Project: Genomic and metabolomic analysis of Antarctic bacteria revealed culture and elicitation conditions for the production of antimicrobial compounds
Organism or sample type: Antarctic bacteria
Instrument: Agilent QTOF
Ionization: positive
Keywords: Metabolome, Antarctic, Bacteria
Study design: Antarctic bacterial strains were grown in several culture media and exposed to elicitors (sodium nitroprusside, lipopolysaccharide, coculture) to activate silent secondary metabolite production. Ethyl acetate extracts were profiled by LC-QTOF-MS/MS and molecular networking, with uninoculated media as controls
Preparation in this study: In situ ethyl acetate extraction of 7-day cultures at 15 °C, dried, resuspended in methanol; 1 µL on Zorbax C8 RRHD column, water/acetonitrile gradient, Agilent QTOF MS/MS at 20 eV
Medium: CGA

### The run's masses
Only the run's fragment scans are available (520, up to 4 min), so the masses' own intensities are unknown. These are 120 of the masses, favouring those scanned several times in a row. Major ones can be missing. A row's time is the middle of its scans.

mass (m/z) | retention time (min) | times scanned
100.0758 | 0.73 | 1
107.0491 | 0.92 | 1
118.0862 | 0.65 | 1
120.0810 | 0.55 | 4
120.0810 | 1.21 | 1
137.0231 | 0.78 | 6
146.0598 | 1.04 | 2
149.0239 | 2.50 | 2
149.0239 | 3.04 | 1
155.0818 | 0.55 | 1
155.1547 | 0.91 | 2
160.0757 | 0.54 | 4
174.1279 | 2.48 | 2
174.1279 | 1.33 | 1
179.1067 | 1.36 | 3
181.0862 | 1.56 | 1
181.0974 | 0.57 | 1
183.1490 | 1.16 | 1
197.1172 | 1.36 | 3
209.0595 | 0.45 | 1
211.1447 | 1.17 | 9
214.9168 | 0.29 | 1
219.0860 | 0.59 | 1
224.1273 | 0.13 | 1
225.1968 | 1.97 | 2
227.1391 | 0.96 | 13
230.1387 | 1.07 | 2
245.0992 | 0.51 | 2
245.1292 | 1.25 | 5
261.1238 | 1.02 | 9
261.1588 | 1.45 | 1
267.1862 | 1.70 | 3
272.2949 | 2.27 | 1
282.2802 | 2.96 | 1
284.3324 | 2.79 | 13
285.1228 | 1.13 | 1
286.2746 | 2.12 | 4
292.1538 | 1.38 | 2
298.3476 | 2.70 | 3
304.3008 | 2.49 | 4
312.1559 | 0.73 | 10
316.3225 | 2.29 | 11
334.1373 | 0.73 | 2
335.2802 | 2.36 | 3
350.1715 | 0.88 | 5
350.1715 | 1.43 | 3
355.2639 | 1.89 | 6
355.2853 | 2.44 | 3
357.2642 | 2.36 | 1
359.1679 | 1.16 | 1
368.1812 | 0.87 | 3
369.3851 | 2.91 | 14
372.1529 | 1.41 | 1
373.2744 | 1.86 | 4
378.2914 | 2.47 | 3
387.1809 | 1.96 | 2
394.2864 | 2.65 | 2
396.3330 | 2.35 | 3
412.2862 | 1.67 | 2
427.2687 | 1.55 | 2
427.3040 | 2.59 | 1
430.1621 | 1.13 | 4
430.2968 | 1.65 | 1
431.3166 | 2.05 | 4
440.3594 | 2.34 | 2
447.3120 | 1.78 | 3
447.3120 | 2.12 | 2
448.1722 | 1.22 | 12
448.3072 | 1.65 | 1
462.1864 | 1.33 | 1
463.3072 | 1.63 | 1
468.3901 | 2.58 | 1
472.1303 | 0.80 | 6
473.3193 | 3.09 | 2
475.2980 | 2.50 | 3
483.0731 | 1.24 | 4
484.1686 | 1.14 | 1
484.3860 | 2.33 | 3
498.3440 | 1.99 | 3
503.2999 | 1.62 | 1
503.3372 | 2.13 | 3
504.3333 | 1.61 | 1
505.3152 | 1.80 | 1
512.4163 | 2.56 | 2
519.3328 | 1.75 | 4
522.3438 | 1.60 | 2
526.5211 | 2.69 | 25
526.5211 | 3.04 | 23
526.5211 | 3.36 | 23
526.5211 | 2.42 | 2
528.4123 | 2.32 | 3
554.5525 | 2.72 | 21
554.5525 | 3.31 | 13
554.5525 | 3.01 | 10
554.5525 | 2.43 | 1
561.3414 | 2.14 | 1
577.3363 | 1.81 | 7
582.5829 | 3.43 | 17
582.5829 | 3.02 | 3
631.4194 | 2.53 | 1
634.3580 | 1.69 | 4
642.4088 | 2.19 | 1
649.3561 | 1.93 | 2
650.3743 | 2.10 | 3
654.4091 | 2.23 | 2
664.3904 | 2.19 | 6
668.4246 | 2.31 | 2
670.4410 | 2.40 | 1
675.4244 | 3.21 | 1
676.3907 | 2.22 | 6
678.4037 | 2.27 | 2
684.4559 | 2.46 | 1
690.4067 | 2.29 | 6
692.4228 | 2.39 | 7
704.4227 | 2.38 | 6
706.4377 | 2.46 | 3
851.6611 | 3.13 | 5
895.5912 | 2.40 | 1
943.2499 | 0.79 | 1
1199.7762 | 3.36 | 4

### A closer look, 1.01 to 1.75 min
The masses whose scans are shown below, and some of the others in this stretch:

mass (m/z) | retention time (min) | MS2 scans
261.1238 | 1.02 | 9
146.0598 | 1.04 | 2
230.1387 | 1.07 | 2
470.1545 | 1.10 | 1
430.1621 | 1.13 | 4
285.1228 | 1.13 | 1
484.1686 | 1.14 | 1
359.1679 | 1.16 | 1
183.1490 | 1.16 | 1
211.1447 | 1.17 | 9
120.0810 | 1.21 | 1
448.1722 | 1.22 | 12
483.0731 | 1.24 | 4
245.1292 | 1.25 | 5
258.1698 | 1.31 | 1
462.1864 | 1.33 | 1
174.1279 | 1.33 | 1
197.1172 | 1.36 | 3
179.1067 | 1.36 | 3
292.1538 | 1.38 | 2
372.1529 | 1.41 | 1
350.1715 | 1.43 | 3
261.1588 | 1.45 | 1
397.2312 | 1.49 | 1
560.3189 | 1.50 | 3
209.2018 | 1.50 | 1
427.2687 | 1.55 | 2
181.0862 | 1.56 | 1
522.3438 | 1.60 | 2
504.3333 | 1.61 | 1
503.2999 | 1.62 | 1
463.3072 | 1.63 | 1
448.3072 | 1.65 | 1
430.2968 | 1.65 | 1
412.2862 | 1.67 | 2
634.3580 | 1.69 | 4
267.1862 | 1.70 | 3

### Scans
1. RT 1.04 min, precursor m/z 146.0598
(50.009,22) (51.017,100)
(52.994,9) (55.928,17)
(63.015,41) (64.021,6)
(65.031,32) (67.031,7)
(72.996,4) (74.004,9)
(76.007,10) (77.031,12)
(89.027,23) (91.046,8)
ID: Ion formula C9H8NO+; adduct and structure open. Some main peaks are unassigned, so the spectrum may be mixed.

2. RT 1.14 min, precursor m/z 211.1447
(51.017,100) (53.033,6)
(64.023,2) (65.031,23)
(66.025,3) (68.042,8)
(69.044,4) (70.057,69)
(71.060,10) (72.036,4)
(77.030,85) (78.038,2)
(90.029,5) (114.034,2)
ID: Best ion formula, uncertain: C11H19N2O2+. This scan alone may not settle the call. Some main peaks are unassigned, so the spectrum may be mixed.

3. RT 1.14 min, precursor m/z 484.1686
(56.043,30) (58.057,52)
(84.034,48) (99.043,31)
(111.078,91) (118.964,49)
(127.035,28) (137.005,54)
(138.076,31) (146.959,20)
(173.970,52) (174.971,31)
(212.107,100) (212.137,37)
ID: Best ion formula, uncertain: C22H27N3NaO8+. Another ion of the same compound would help confirm this.
Fragment ions: 99.043: C5H7O2+; 111.078: C5H12NaO+; 138.076: C4H12NO4+; 212.107: C14H14NO+

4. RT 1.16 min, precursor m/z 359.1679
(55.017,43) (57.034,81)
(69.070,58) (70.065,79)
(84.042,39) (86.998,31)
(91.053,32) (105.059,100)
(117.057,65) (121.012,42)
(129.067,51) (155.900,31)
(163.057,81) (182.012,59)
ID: By mass alone: 70.065 C4H8N+, 69.070 C5H9+, 57.034 C3H5O+, 55.017 C3H3O+. Possible markers: 70.065 (proline immonium).

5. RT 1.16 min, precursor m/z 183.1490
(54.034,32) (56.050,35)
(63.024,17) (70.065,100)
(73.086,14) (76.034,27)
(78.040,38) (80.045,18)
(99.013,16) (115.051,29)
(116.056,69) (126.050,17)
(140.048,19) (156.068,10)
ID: Best ion formula, uncertain: C10H19N2O+. This scan alone may not settle the call. Some main peaks are unassigned, so the spectrum may be mixed.

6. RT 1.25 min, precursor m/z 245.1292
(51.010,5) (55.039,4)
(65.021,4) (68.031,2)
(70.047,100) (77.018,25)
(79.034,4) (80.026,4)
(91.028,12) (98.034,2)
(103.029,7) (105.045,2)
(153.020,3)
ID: Best ion formula, uncertain: C14H17N2O2+. This scan alone may not settle the call. Some main peaks are unassigned, so the spectrum may be mixed.

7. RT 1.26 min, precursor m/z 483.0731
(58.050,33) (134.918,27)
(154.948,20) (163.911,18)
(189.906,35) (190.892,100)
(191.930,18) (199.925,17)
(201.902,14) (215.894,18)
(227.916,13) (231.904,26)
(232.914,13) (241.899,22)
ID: Likely inorganic or metal-containing ion. This scan alone may not settle the call.

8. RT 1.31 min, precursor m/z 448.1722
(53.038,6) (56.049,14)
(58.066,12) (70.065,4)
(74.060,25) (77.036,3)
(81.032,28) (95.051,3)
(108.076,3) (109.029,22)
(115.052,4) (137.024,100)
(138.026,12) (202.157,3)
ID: By mass alone: 74.060 C3H8NO+, 58.066 C3H8N+, 56.049 C3H6N+.

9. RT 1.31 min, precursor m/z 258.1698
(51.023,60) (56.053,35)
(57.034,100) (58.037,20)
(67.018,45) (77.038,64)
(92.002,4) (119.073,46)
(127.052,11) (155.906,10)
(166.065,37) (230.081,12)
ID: Candidate ion formulas, none certain: C13H24NO4+, score 0.40. By mass alone: 57.034 C3H5O+.

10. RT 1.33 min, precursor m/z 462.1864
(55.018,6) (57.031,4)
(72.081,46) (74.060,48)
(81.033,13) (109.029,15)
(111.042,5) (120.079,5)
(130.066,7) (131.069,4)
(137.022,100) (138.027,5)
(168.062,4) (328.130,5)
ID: Ion C22H28N3O8+, likely [M+H]+ of C22H27N3O8; structure open.
Fragment ions: 55.018: C3H3O+; 72.081: C4H10N+; 74.060: C3H8NO+; 81.033: C5H5O+; 109.029: C6H5O2+; 120.079: C8H10N+; 130.066: C9H8N+; 131.069: C6H11O3+; 137.022: C7H5O3+; 328.130: C17H18N3O4+
Structure candidates for C22H27N3O8 [M+H]+, most likely first: CC(O)C(NC(=O)c1cccc(O)c1O)C(=O)NCCCCNC(=O)c1cccc(O)c1O (in silico), p=12%; CC(OC(=O)c1cccc(O)c1O)C(N)C(=O)NCCCCNC(=O)c1cccc(O)c1O (in silico), p=5%; not listed, p=83%

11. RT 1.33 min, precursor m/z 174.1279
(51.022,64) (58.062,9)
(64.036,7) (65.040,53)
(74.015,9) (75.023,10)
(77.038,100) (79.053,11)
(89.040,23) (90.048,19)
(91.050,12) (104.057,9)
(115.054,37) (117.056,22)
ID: [M+H]+ of C12H15N; best candidate, uncertain: 2,2,4-Trimethyl-1,2-dihydroquinoline, CC1=CC(C)(C)Nc2ccccc21.
Fragment ions: 51.022: C4H3+; 65.040: C5H5+; 77.038: C6H5+; 79.053: C6H7+; 89.040: C7H5+; 115.054: C9H7+
Structure candidates for C12H15N [M+H]+, most likely first: 2,2,4-Trimethyl-1,2-dihydroquinoline, CC1=CC(C)(C)Nc2ccccc21, p=54%; not listed, p=46%

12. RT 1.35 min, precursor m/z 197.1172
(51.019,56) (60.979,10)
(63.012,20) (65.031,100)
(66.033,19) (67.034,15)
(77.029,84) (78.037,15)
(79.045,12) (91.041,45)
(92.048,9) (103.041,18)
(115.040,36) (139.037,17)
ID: Best ion formula, uncertain: C11H17O3+. This scan alone may not settle the call. Some main peaks are unassigned, so the spectrum may be mixed.

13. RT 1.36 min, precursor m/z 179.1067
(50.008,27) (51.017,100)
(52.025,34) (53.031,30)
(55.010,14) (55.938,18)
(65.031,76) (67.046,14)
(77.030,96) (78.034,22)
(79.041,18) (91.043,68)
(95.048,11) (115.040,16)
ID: Ion formula C11H15O2+; adduct and structure open. This scan alone may not settle the call. Some main peaks are unassigned, so the spectrum may be mixed.

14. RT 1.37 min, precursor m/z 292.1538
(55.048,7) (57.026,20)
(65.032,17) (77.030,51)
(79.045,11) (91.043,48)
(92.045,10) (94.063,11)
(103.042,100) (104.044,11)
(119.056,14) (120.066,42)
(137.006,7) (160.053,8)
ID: Best ion formula, uncertain: C16H22NO4+. This scan alone may not settle the call.

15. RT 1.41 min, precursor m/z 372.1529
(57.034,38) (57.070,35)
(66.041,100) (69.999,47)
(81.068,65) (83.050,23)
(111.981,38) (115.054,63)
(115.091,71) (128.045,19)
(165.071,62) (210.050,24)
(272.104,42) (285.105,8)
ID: By mass alone: 115.054 C9H7+, 57.070 C4H9+, 57.034 C3H5O+.

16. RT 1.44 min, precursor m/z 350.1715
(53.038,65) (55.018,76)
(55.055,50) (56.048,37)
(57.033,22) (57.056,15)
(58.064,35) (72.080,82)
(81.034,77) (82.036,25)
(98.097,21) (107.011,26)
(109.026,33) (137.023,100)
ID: By mass alone: 98.097 C6H12N+, 72.080 C4H10N+, 58.064 C3H8N+, 57.033 C3H5O+, 56.048 C3H6N+, 55.055 C4H7+, 55.018 C3H3O+.

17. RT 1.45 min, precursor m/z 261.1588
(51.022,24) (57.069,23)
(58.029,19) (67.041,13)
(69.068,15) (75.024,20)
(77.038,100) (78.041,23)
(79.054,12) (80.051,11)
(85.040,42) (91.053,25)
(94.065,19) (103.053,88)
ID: Ion C15H21N2O2+, likely [M+H]+ of C15H20N2O2; structure open. This scan alone may not settle the call.
Fragment ions: 51.022: C4H3+; 57.069: C4H9+; 58.029: C2H4NO+; 69.068: C5H9+; 77.038: C6H5+; 79.054: C6H7+; 85.040: C3H5N2O+; 91.053: C7H7+; 94.065: C6H8N+; 103.053: C8H7+

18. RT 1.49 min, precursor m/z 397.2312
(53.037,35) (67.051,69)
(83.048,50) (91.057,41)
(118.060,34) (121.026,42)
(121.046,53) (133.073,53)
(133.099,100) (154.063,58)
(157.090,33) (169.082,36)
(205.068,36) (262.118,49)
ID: Unassigned.

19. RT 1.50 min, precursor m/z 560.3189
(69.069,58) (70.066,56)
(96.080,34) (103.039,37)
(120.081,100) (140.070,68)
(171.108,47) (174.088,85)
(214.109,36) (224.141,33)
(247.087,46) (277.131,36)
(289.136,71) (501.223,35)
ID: By mass alone: 103.039 C4H7O3+, 70.066 C4H8N+, 69.069 C5H9+. Possible markers: 70.066 (proline immonium).

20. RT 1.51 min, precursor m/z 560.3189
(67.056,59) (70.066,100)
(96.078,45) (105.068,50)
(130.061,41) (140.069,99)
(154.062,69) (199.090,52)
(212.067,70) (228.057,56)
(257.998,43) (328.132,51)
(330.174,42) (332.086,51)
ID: By mass alone: 70.066 C4H8N+. Possible markers: 70.066 (proline immonium).

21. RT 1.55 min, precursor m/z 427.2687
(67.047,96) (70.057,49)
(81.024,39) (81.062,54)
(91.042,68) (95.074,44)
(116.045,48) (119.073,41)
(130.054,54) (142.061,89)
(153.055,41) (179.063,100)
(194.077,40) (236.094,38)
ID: No annotation.

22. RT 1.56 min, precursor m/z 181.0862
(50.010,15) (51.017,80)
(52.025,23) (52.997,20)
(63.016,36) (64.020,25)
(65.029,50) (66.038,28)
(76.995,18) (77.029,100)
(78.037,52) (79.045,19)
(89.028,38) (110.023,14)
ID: Best ion formula, uncertain: C10H13O3+. Some main peaks are unassigned, so the spectrum may be mixed.

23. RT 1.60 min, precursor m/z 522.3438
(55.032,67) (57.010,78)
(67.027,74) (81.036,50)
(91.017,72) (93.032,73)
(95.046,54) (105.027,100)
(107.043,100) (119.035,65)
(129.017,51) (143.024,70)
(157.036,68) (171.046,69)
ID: Best ion formula, uncertain: C29H48NO7+. This scan alone may not settle the call. Some main peaks are unassigned, so the spectrum may be mixed.

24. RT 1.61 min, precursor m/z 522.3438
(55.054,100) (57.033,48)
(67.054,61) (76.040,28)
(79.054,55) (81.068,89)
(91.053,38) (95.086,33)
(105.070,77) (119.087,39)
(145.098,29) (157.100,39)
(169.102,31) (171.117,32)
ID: Best ion formula, uncertain: C29H48NO7+.
Fragment ions: 55.054: C4H7+; 57.033: C3H5O+; 67.054: C5H7+; 79.054: C6H7+; 81.068: C6H9+; 91.053: C7H7+; 95.086: C7H11+; 105.070: C8H9+; 119.087: C9H11+; 157.100: C12H13+; 169.102: C13H13+; 171.117: C13H15+

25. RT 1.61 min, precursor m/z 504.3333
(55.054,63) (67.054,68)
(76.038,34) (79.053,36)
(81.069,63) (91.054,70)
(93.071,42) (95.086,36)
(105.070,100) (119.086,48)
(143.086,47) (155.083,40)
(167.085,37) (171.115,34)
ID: Best ion formula, uncertain: C29H46NO6+. This scan alone may not settle the call.
Fragment ions: 55.054: C4H7+; 67.054: C5H7+; 76.038: C2H6NO2+; 79.053: C6H7+; 81.069: C6H9+; 91.054: C7H7+; 93.071: C7H9+; 95.086: C7H11+; 105.070: C8H9+; 119.086: C9H11+; 143.086: C11H11+; 167.085: C13H11+; 171.115: C13H15+

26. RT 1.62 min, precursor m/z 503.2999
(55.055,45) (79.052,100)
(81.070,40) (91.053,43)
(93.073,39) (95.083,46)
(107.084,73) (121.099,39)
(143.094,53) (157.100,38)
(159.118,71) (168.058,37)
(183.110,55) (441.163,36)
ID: By mass alone: 55.055 C4H7+.

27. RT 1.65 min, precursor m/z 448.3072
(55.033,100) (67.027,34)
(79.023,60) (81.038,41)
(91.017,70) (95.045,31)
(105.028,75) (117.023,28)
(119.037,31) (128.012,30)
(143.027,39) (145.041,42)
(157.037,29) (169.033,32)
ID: Best ion formula, uncertain: C26H42NO5+. This scan alone may not settle the call. Some main peaks are unassigned, so the spectrum may be mixed.

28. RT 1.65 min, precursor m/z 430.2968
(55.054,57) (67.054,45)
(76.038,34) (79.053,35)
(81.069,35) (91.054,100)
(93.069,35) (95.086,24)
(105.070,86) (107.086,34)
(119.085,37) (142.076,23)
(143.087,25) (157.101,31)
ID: Best ion formula, uncertain: C26H40NO4+.
Fragment ions: 55.054: C4H7+; 67.054: C5H7+; 76.038: C2H6NO2+; 79.053: C6H7+; 81.069: C6H9+; 91.054: C7H7+; 93.069: C7H9+; 95.086: C7H11+; 105.070: C8H9+; 107.086: C8H11+; 119.085: C9H11+; 143.087: C11H11+; 157.101: C12H13+

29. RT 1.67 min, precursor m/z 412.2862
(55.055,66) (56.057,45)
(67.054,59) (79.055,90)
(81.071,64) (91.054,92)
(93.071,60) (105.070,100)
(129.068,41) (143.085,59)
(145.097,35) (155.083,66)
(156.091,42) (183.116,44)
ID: By mass alone: 105.070 C8H9+, 93.071 C7H9+, 81.071 C6H9+, 79.055 C6H7+, 67.054 C5H7+, 55.055 C4H7+.

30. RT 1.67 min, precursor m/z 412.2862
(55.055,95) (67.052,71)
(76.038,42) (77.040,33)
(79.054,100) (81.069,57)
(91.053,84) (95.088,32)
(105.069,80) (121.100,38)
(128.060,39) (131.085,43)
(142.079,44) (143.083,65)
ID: By mass alone: 79.054 C6H7+, 76.038 C2H6NO2+, 55.055 C4H7+.

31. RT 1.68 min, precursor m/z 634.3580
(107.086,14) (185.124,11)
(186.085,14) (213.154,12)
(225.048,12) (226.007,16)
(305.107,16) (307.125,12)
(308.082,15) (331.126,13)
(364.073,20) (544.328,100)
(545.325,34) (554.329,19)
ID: By mass alone: 107.086 C8H11+.

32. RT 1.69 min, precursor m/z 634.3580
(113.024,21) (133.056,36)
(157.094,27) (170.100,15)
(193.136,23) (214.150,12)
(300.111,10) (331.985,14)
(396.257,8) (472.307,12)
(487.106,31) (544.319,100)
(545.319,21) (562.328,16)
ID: Mass differences fit C6H10O5 to 472.307. By mass alone: 113.024 C5H5O3+.

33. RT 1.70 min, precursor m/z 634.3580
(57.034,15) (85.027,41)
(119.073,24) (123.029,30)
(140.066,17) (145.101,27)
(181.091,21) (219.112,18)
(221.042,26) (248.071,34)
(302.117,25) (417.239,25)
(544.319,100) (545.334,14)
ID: By mass alone: 57.034 C3H5O+.

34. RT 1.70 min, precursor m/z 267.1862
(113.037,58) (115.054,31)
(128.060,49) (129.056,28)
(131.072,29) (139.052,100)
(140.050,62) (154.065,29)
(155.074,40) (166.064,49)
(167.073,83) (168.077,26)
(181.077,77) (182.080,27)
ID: Probably not a sample metabolite as such: calcium adduct ion, CaC14H29NO+.

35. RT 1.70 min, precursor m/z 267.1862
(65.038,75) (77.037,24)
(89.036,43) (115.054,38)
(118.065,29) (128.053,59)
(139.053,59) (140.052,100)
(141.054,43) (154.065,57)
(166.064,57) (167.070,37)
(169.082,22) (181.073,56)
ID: Best ion formula, uncertain: C18H23N2+. This scan alone may not settle the call. Some main peaks are unassigned, so the spectrum may be mixed.

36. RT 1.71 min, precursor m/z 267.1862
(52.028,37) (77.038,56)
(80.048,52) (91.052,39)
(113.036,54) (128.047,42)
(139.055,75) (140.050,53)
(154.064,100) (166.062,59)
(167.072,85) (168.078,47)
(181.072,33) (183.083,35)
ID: Probably not a sample metabolite as such: calcium adduct ion, CaC14H29NO+.

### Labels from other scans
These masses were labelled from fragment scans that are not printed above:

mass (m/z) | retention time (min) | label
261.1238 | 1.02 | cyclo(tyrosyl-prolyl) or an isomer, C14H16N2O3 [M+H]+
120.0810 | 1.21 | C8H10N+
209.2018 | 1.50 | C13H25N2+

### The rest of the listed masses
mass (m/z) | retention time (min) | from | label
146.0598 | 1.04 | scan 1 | probably C9H8NO+ (the spectrum may be mixed)
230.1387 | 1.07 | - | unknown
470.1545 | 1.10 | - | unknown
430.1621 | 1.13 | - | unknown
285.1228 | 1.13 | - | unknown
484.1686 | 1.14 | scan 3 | tentatively C22H27N3NaO8+
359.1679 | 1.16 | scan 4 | unknown
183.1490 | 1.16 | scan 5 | tentatively C10H19N2O+ (the spectrum may be mixed)
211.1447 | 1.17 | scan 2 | tentatively C11H19N2O2+ (the spectrum may be mixed)
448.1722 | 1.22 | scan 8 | unknown
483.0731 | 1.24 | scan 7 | probably an inorganic or metal-containing ion
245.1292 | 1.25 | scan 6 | tentatively C14H17N2O2+ (the spectrum may be mixed)
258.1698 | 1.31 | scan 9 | unknown
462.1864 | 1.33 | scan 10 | probably C22H27N3O8 [M+H]+
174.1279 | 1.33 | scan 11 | tentatively 2,2,4-Trimethyl-1,2-dihydroquinoline, C12H15N [M+H]+, usually a lab contaminant
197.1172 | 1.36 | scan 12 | tentatively C11H17O3+ (the spectrum may be mixed)
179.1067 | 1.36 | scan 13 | probably C11H15O2+ (the spectrum may be mixed)
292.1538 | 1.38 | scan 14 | tentatively C16H22NO4+
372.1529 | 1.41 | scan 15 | unknown
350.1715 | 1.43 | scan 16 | unknown
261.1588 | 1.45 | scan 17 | probably C15H20N2O2 [M+H]+
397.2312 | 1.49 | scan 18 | unknown
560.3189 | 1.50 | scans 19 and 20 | unknown
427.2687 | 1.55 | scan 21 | unknown
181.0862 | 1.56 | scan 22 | tentatively C10H13O3+ (the spectrum may be mixed)
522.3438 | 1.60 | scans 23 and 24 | tentatively C29H48NO7+ (the spectrum may be mixed)
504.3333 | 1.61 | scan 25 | tentatively C29H46NO6+
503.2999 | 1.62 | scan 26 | unknown
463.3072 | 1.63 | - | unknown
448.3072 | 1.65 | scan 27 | tentatively C26H42NO5+ (the spectrum may be mixed)
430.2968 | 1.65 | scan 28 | tentatively C26H40NO4+
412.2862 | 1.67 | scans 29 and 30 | unknown
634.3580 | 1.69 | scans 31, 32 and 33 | unknown
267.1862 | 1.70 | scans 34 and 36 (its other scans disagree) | probably a calcium adduct ion